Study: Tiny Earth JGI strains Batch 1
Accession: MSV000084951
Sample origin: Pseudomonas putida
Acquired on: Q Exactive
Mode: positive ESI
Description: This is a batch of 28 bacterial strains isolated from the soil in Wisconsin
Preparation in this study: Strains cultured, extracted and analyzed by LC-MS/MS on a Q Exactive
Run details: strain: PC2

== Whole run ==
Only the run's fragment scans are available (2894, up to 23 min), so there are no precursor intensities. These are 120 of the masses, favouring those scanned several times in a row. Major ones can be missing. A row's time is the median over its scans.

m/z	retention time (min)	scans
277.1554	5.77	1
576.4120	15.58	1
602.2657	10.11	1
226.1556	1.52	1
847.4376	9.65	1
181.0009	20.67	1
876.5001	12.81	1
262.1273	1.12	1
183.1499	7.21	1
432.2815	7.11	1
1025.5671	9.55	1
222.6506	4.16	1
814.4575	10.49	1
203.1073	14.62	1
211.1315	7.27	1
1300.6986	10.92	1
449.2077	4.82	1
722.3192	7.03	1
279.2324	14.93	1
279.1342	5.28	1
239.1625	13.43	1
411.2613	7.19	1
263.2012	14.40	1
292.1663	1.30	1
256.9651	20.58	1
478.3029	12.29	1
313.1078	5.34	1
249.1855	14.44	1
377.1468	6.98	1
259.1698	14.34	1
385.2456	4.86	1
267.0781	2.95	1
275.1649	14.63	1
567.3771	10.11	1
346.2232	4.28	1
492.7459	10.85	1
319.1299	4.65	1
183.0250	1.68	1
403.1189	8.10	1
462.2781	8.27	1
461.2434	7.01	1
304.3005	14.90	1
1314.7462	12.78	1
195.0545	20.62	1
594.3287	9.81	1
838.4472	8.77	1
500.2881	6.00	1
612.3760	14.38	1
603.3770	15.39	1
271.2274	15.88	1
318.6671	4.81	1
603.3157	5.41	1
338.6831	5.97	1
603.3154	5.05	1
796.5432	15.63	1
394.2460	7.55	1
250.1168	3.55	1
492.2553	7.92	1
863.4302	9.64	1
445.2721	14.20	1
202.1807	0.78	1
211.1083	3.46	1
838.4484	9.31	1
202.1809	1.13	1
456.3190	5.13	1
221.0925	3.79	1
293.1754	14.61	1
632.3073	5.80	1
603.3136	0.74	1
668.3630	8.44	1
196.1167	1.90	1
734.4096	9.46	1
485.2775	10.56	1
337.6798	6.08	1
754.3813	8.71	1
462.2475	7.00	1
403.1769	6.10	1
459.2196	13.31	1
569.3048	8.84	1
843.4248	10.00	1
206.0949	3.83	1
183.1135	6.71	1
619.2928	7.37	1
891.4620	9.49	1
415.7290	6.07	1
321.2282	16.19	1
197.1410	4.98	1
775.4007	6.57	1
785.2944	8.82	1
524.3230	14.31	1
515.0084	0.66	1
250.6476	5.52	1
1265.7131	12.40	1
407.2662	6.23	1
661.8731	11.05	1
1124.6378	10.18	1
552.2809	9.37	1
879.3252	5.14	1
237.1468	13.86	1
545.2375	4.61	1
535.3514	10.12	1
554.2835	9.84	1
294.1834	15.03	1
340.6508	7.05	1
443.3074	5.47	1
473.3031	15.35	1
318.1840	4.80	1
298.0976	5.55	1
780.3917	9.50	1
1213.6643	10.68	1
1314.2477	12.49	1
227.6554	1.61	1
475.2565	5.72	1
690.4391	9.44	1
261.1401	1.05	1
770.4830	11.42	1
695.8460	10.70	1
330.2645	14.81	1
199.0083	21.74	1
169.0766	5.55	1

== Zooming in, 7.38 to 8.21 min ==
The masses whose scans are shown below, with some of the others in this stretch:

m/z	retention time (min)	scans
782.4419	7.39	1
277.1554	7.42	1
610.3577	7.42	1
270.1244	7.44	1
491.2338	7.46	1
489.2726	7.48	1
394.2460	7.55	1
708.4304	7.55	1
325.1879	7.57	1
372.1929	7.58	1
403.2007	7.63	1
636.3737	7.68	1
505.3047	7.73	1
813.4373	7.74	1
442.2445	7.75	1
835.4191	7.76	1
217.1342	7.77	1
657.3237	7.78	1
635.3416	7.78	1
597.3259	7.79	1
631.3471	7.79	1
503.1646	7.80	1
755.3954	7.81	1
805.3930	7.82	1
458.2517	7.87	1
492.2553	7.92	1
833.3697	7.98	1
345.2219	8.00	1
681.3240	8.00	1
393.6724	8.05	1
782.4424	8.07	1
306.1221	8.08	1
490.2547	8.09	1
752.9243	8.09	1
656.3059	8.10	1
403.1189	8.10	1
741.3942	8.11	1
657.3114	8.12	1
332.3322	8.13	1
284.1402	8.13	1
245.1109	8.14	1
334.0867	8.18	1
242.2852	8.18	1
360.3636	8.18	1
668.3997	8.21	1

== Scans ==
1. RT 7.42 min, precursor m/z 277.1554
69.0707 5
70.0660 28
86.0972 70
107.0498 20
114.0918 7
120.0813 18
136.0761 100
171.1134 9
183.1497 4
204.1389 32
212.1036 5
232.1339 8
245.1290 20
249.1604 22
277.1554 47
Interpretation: Likely formula C15H20N2O3 ([M+H]+, ion C15H21N2O3+). Class: Carboxylic acids and derivatives.
Fragment ions:
  69.0707 = C5H9+
  70.0660 = C4H8N+
  86.0972 = C5H12N+
  107.0498 = C7H7O+
  114.0918 = C6H12NO+
  120.0813 = C8H10N+
  136.0761 = C8H10NO+
  171.1134 = C8H15N2O2+
  204.1389 = C13H18NO+ (C2H3NO2 lost)
  232.1339 = C14H18NO2+ (CH3NO lost)
  245.1290 = C14H17N2O2+ (CH4O lost)
  249.1604 = C14H21N2O2+ (CO lost)
  277.1554 = C15H21N2O3+ (precursor)

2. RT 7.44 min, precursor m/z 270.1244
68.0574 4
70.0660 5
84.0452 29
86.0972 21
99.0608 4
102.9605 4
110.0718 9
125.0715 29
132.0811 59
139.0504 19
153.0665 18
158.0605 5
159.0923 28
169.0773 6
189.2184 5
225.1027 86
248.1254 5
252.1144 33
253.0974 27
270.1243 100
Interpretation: The ion is C15H16N3O2+.
Fragment ions:
  70.0660 = C4H8N+
  84.0452 = C4H6NO+
  110.0718 = C5H8N3+
  125.0715 = C6H9N2O+
  132.0811 = C9H10N+
  139.0504 = C6H7N2O2+
  153.0665 = C7H9N2O2+
  158.0605 = C10H8NO+
  159.0923 = C10H11N2+
  169.0773 = C11H9N2+
  225.1027 = C14H13N2O+ (CH3NO lost)
  252.1144 = C15H14N3O+ (H2O lost)
  253.0974 = C15H13N2O2+ (NH3 lost)
  270.1243 = C15H16N3O2+ (precursor)

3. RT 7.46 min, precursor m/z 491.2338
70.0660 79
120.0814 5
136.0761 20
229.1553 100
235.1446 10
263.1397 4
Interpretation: Likely formula C24H34N4O5S ([M+H]+, ion C24H35N4O5S+). Class: Polypeptides.
Fragment ions:
  70.0660 = C4H8N+
  120.0814 = C8H10N+
  136.0761 = C8H10NO+
  229.1553 = C11H21N2O3+
  235.1446 = C13H19N2O2+
  263.1397 = C14H19N2O3+
Chance of each structure for C24H34N4O5S [M+H]+:
  CSCCC(N)C(=O)NC(Cc1ccccc1)C(=O)N1CCCC1C(=O)N1CCCC1C(=O)O (in silico): 19%
  something else: 81%

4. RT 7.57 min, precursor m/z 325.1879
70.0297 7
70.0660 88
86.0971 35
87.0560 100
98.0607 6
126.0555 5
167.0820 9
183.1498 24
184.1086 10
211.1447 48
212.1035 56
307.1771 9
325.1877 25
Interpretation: Likely formula C15H24N4O4 ([M+H]+, ion C15H25N4O4+). Class: Carboxylic acids and derivatives.
Fragment ions:
  70.0297 = C3H4NO+
  70.0660 = C4H8N+
  86.0971 = C5H12N+
  87.0560 = C3H7N2O+
  98.0607 = C5H8NO+
  126.0555 = C6H8NO2+
  167.0820 = C8H11N2O2+
  183.1498 = C10H19N2O+
  184.1086 = C8H14N3O2+
  211.1447 = C11H19N2O2+
  212.1035 = C9H14N3O3+
  307.1771 = C15H23N4O3+ (H2O lost)
  325.1877 = C15H25N4O4+ (precursor)

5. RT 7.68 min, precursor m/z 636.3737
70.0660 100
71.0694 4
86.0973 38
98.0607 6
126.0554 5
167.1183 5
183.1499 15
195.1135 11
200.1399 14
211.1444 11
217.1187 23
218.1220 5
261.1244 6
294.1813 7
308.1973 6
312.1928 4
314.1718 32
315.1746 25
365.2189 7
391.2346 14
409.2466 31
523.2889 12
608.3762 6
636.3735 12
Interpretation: Likely formula C30H49N7O8 ([M+H]+, ion C30H50N7O8+).
Fragment ions:
  70.0660 = C4H8N+
  86.0973 = C5H12N+
  98.0607 = C5H8NO+
  126.0554 = C6H8NO2+
  167.1183 = C9H15N2O+
  183.1499 = C10H19N2O+
  195.1135 = C10H15N2O2+
  200.1399 = C9H18N3O2+
  211.1444 = C11H19N2O2+
  217.1187 = C9H17N2O4+
  261.1244 = C14H17N2O3+
  308.1973 = C16H26N3O3+
  312.1928 = C15H26N3O4+
  314.1718 = C14H24N3O5+
  409.2466 = C20H33N4O5+
  523.2889 = C24H39N6O7+
  636.3735 = C30H50N7O8+ (precursor)

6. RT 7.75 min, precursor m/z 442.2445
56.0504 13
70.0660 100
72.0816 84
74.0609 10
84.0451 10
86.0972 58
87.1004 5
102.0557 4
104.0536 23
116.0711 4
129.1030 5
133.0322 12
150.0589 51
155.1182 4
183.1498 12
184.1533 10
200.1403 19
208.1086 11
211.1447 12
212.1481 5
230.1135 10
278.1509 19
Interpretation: Small ions: 86.0972 C5H12N+, 84.0451 C4H6NO+. Commonly read as 86.0972 (leucine or isoleucine immonium), though other structures fit. Formula: undetermined. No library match.

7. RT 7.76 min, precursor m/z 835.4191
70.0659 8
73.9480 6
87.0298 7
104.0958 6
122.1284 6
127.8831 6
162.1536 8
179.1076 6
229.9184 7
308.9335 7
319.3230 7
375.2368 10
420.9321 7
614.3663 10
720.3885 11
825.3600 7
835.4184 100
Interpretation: The ion is C36H60N8NaO13+. Another ion of the same compound would help confirm this.

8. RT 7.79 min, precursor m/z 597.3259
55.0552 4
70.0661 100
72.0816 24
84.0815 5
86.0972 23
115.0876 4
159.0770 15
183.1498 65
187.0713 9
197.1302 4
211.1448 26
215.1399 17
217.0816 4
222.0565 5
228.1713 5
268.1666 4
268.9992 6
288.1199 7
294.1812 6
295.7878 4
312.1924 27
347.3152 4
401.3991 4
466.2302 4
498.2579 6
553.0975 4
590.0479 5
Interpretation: Likely formula C27H44N6O9 ([M+H]+, ion C27H45N6O9+).
Fragment ions:
  55.0552 = C4H7+
  70.0661 = C4H8N+
  72.0816 = C4H10N+
  84.0815 = C5H10N+
  86.0972 = C5H12N+
  115.0876 = C5H11N2O+
  159.0770 = C6H11N2O3+
  183.1498 = C10H19N2O+
  187.0713 = C7H11N2O4+
  211.1448 = C11H19N2O2+
  215.1399 = C10H19N2O3+
  222.0565 = C14H8NO2+
  228.1713 = C11H22N3O2+
  268.1666 = C13H22N3O3+
  288.1199 = C11H18N3O6+
  312.1924 = C15H26N3O4+
  466.2302 = C21H32N5O7+
  498.2579 = C22H36N5O8+ (C5H9NO lost)

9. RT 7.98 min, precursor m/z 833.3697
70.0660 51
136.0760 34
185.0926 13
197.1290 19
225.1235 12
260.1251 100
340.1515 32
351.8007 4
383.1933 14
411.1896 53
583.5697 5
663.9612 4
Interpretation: Likely formula C37H52N8O14 ([M+H]+, ion C37H53N8O14+). Class: Polypeptides.
Fragment ions:
  70.0660 = C4H8N+
  136.0760 = C8H10NO+
  185.0926 = C8H13N2O3+
  197.1290 = C10H17N2O2+
  225.1235 = C11H17N2O3+
  260.1251 = C10H18N3O5+
  340.1515 = C15H22N3O6+
Chance of each structure for C37H52N8O14 [M+H]+:
  CC(C)CC(NC(=O)C1CCC(=O)N1)C(=O)NC(CC(=O)O)C(=O)NC(C)C(=O)NC(Cc1ccc(O)cc1)C(=O)N1CCCC1C(=O)NC(CO)C(=O)NCC(=O)O (in silico): 9%
  CCC(C)C(NC(=O)C1CCC(=O)N1)C(=O)NC(CC(=O)O)C(=O)NC(C)C(=O)NC(Cc1ccc(O)cc1)C(=O)N1CCCC1C(=O)NC(CO)C(=O)NCC(=O)O (in silico): 3%
  something else: 88%

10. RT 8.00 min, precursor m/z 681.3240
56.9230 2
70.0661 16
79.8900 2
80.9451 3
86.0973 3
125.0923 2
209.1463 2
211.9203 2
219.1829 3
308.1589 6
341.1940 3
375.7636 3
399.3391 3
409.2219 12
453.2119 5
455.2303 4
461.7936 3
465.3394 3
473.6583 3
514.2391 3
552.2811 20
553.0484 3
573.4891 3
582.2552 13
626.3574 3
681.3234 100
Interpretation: Likely formula C32H46N6O9 ([M+Na]+, ion C32H46N6NaO9+). This scan alone may not settle the call.
Fragment ions:
  70.0661 = C4H8N+
  86.0973 = C5H12N+
  219.1829 = C9H23N4O2+
  308.1589 = C13H23N3NaO4+
  399.3391 = C26H43N2O+
  552.2811 = C27H39N5NaO6+
  582.2552 = C27H37N5NaO8+ (C5H9NO lost)
  681.3234 = C32H46N6NaO9+ (precursor)

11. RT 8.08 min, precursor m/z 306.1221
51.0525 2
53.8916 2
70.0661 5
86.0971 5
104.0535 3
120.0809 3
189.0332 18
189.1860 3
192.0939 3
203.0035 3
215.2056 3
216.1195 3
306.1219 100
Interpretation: cyclo(L-Trp-L-Pro), O=C1NC(Cc2c[nH]c3ccccc23)C(=O)N2CCCC12 or a close isomer (C16H17N3O2, [M+Na]+). Class: Carboxylic acids and derivatives. Another ion of the same compound would help confirm this.
Fragment ions:
  70.0661 = C4H8N+
  86.0971 = C5H12N+
  120.0809 = C8H10N+
  192.0939 = C15H12+•
  306.1219 = C16H17N3NaO2+ (precursor)

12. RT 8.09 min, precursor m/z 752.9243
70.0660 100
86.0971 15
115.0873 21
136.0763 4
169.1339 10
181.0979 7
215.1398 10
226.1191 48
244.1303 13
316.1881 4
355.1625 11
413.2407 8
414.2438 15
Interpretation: Small ions: 169.1339 C9H17N2O+, 115.0873 C5H11N2O+, 86.0971 C5H12N+. Formula: undetermined. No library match.

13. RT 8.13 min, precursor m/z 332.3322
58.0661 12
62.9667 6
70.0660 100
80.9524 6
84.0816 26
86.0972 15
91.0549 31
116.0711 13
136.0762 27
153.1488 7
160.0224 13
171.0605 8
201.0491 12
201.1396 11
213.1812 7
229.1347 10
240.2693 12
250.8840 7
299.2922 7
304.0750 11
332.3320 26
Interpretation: The ion is C23H42N+. Class: Benzene and substituted derivatives.
Fragment ions:
  58.0661 = C3H8N+
  70.0660 = C4H8N+
  84.0816 = C5H10N+
  86.0972 = C5H12N+
  91.0549 = C7H7+
  240.2693 = C16H34N+ (C7H8 lost)
  332.3320 = C23H42N+ (precursor)

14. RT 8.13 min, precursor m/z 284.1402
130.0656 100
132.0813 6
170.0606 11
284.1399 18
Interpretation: Appears at about the same time as scan 11, and together they fit one molecule, C16H17N3O2, as [M+Na]+ there and [M+H]+ here. Putatively cyclo(L-Trp-L-Pro) (C16H17N3O2, [M+H]+): O=C1NC(Cc2c[nH]c3ccccc23)C(=O)N2CCCC12 No standard was run, so an isomer is possible. Belongs to Organic acids and derivatives / Carboxylic acids and derivatives.
Fragment ions:
  130.0656 = C9H8N+ indolylmethyl (quinolinium)
  132.0813 = C9H10N+
  170.0606 = C11H8NO+
  284.1399 = C16H18N3O2+ (precursor)

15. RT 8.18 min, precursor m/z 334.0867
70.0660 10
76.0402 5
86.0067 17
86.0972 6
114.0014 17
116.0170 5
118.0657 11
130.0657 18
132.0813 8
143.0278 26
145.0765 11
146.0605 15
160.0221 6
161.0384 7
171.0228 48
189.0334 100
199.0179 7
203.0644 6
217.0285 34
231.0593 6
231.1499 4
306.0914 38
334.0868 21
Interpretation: Likely formula C15H15N3O4S ([M+H]+, ion C15H16N3O4S+). Class: Carboxylic acids and derivatives.
Fragment ions:
  70.0660 = C4H8N+
  76.0402 = C2H6NO2+
  86.0067 = C3H4NS+
  114.0014 = C4H4NOS+
  116.0170 = C4H6NOS+
  118.0657 = C8H8N+
  130.0657 = C9H8N+
  132.0813 = C9H10N+
  143.0278 = C5H7N2OS+
  145.0765 = C9H9N2+
  146.0605 = C9H8NO+
  160.0221 = C9H6NS+
  199.0179 = C7H7N2O3S+
  203.0644 = C11H11N2S+
  217.0285 = C7H9N2O4S+
  231.0593 = C12H11N2OS+
  306.0914 = C14H16N3O3S+ (CO lost)
  334.0868 = C15H16N3O4S+ (precursor)
Chance of each structure for C15H15N3O4S [M+H]+:
  O=C(O)CNC(=O)C1CSC(c2c[nH]c3ccccc23)C(=O)N1 (in silico): 15%
  O=CN1C(C(=O)NCC(=O)O)CSC1c1c[nH]c2ccccc12 (in silico): 3%
  something else: 82%

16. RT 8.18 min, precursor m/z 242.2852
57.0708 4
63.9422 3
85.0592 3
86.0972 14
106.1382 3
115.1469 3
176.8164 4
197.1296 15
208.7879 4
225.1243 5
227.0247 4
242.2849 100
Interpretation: Tentative composition C16H36N+.

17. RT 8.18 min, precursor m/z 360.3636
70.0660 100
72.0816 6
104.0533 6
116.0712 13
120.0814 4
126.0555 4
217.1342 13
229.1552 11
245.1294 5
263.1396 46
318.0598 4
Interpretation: Tentative composition C25H46N+.
Fragment ions:
  70.0660 = C4H8N+
  72.0816 = C4H10N+
  120.0814 = C8H10N+

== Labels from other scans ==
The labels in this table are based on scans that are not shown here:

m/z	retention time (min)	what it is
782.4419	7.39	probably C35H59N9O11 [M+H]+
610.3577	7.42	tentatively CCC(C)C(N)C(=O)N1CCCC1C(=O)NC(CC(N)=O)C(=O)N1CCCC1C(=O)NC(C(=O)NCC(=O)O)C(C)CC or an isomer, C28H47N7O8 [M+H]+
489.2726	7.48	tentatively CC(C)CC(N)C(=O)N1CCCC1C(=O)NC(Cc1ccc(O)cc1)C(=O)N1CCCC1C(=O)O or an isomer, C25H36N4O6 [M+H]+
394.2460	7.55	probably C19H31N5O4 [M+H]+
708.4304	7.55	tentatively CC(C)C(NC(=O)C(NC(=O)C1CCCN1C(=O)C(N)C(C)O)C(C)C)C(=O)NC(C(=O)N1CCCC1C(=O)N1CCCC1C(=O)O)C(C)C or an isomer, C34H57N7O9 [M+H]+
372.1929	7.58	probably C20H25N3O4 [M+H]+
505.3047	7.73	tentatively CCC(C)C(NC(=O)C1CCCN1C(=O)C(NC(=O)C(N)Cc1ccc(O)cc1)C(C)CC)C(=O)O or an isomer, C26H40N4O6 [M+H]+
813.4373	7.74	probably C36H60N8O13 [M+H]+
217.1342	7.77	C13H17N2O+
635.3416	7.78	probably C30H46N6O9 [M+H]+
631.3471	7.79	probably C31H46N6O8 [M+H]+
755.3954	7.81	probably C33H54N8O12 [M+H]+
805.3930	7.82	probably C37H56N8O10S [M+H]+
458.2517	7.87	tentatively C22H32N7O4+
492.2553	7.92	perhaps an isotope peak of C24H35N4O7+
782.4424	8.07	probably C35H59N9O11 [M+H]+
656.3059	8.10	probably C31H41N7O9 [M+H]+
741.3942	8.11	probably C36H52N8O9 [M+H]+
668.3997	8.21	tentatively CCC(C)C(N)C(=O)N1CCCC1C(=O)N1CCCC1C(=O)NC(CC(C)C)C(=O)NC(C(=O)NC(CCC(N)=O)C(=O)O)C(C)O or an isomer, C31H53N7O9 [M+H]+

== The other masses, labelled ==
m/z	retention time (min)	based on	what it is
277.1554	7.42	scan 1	probably C15H20N2O3 [M+H]+
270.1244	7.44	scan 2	C15H16N3O2+
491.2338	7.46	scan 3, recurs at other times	probably C24H34N4O5S [M+H]+ (perhaps background, or a peak's tail)
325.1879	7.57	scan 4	probably C15H24N4O4 [M+H]+
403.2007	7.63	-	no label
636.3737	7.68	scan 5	probably C30H49N7O8 [M+H]+
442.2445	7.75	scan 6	no label
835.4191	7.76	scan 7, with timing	probably [M+Na]+ of the molecule that gives 813.4373 (C36H60N8O13)
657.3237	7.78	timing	probably [M+Na]+ of the molecule that gives 635.3416 (C30H46N6O9)
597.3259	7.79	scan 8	probably C27H44N6O9 [M+H]+
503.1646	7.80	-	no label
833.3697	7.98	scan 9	probably C37H52N8O14 [M+H]+
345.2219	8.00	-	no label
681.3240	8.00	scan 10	probably C32H46N6O9 [M+Na]+
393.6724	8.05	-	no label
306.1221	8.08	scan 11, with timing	probably [M+Na]+ of the molecule that gives 284.1402 (putatively cyclo(L-Trp-L-Pro))
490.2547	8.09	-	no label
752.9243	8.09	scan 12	no label
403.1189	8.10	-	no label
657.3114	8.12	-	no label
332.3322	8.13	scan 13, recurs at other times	C23H42N+ (perhaps background, or a peak's tail)
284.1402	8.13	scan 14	putatively cyclo(L-Trp-L-Pro), C16H17N3O2 [M+H]+
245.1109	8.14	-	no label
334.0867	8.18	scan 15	probably C15H15N3O4S [M+H]+
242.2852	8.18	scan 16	tentatively C16H36N+
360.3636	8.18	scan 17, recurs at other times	tentatively C25H46N+ (perhaps background, or a peak's tail)

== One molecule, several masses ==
- At 7.74 min, 2 masses probably come from one molecule, C36H60N8O13: 813.4373 [M+H]+ and 835.4191 [M+Na]+.
- At 7.78 min, 2 masses probably come from one molecule, C30H46N6O9: 635.3416 [M+H]+ and 657.3237 [M+Na]+.
- At 8.13 min, 2 masses probably come from one molecule, putatively cyclo(L-Trp-L-Pro) (C16H17N3O2): 284.1402 [M+H]+ and 306.1221 [M+Na]+.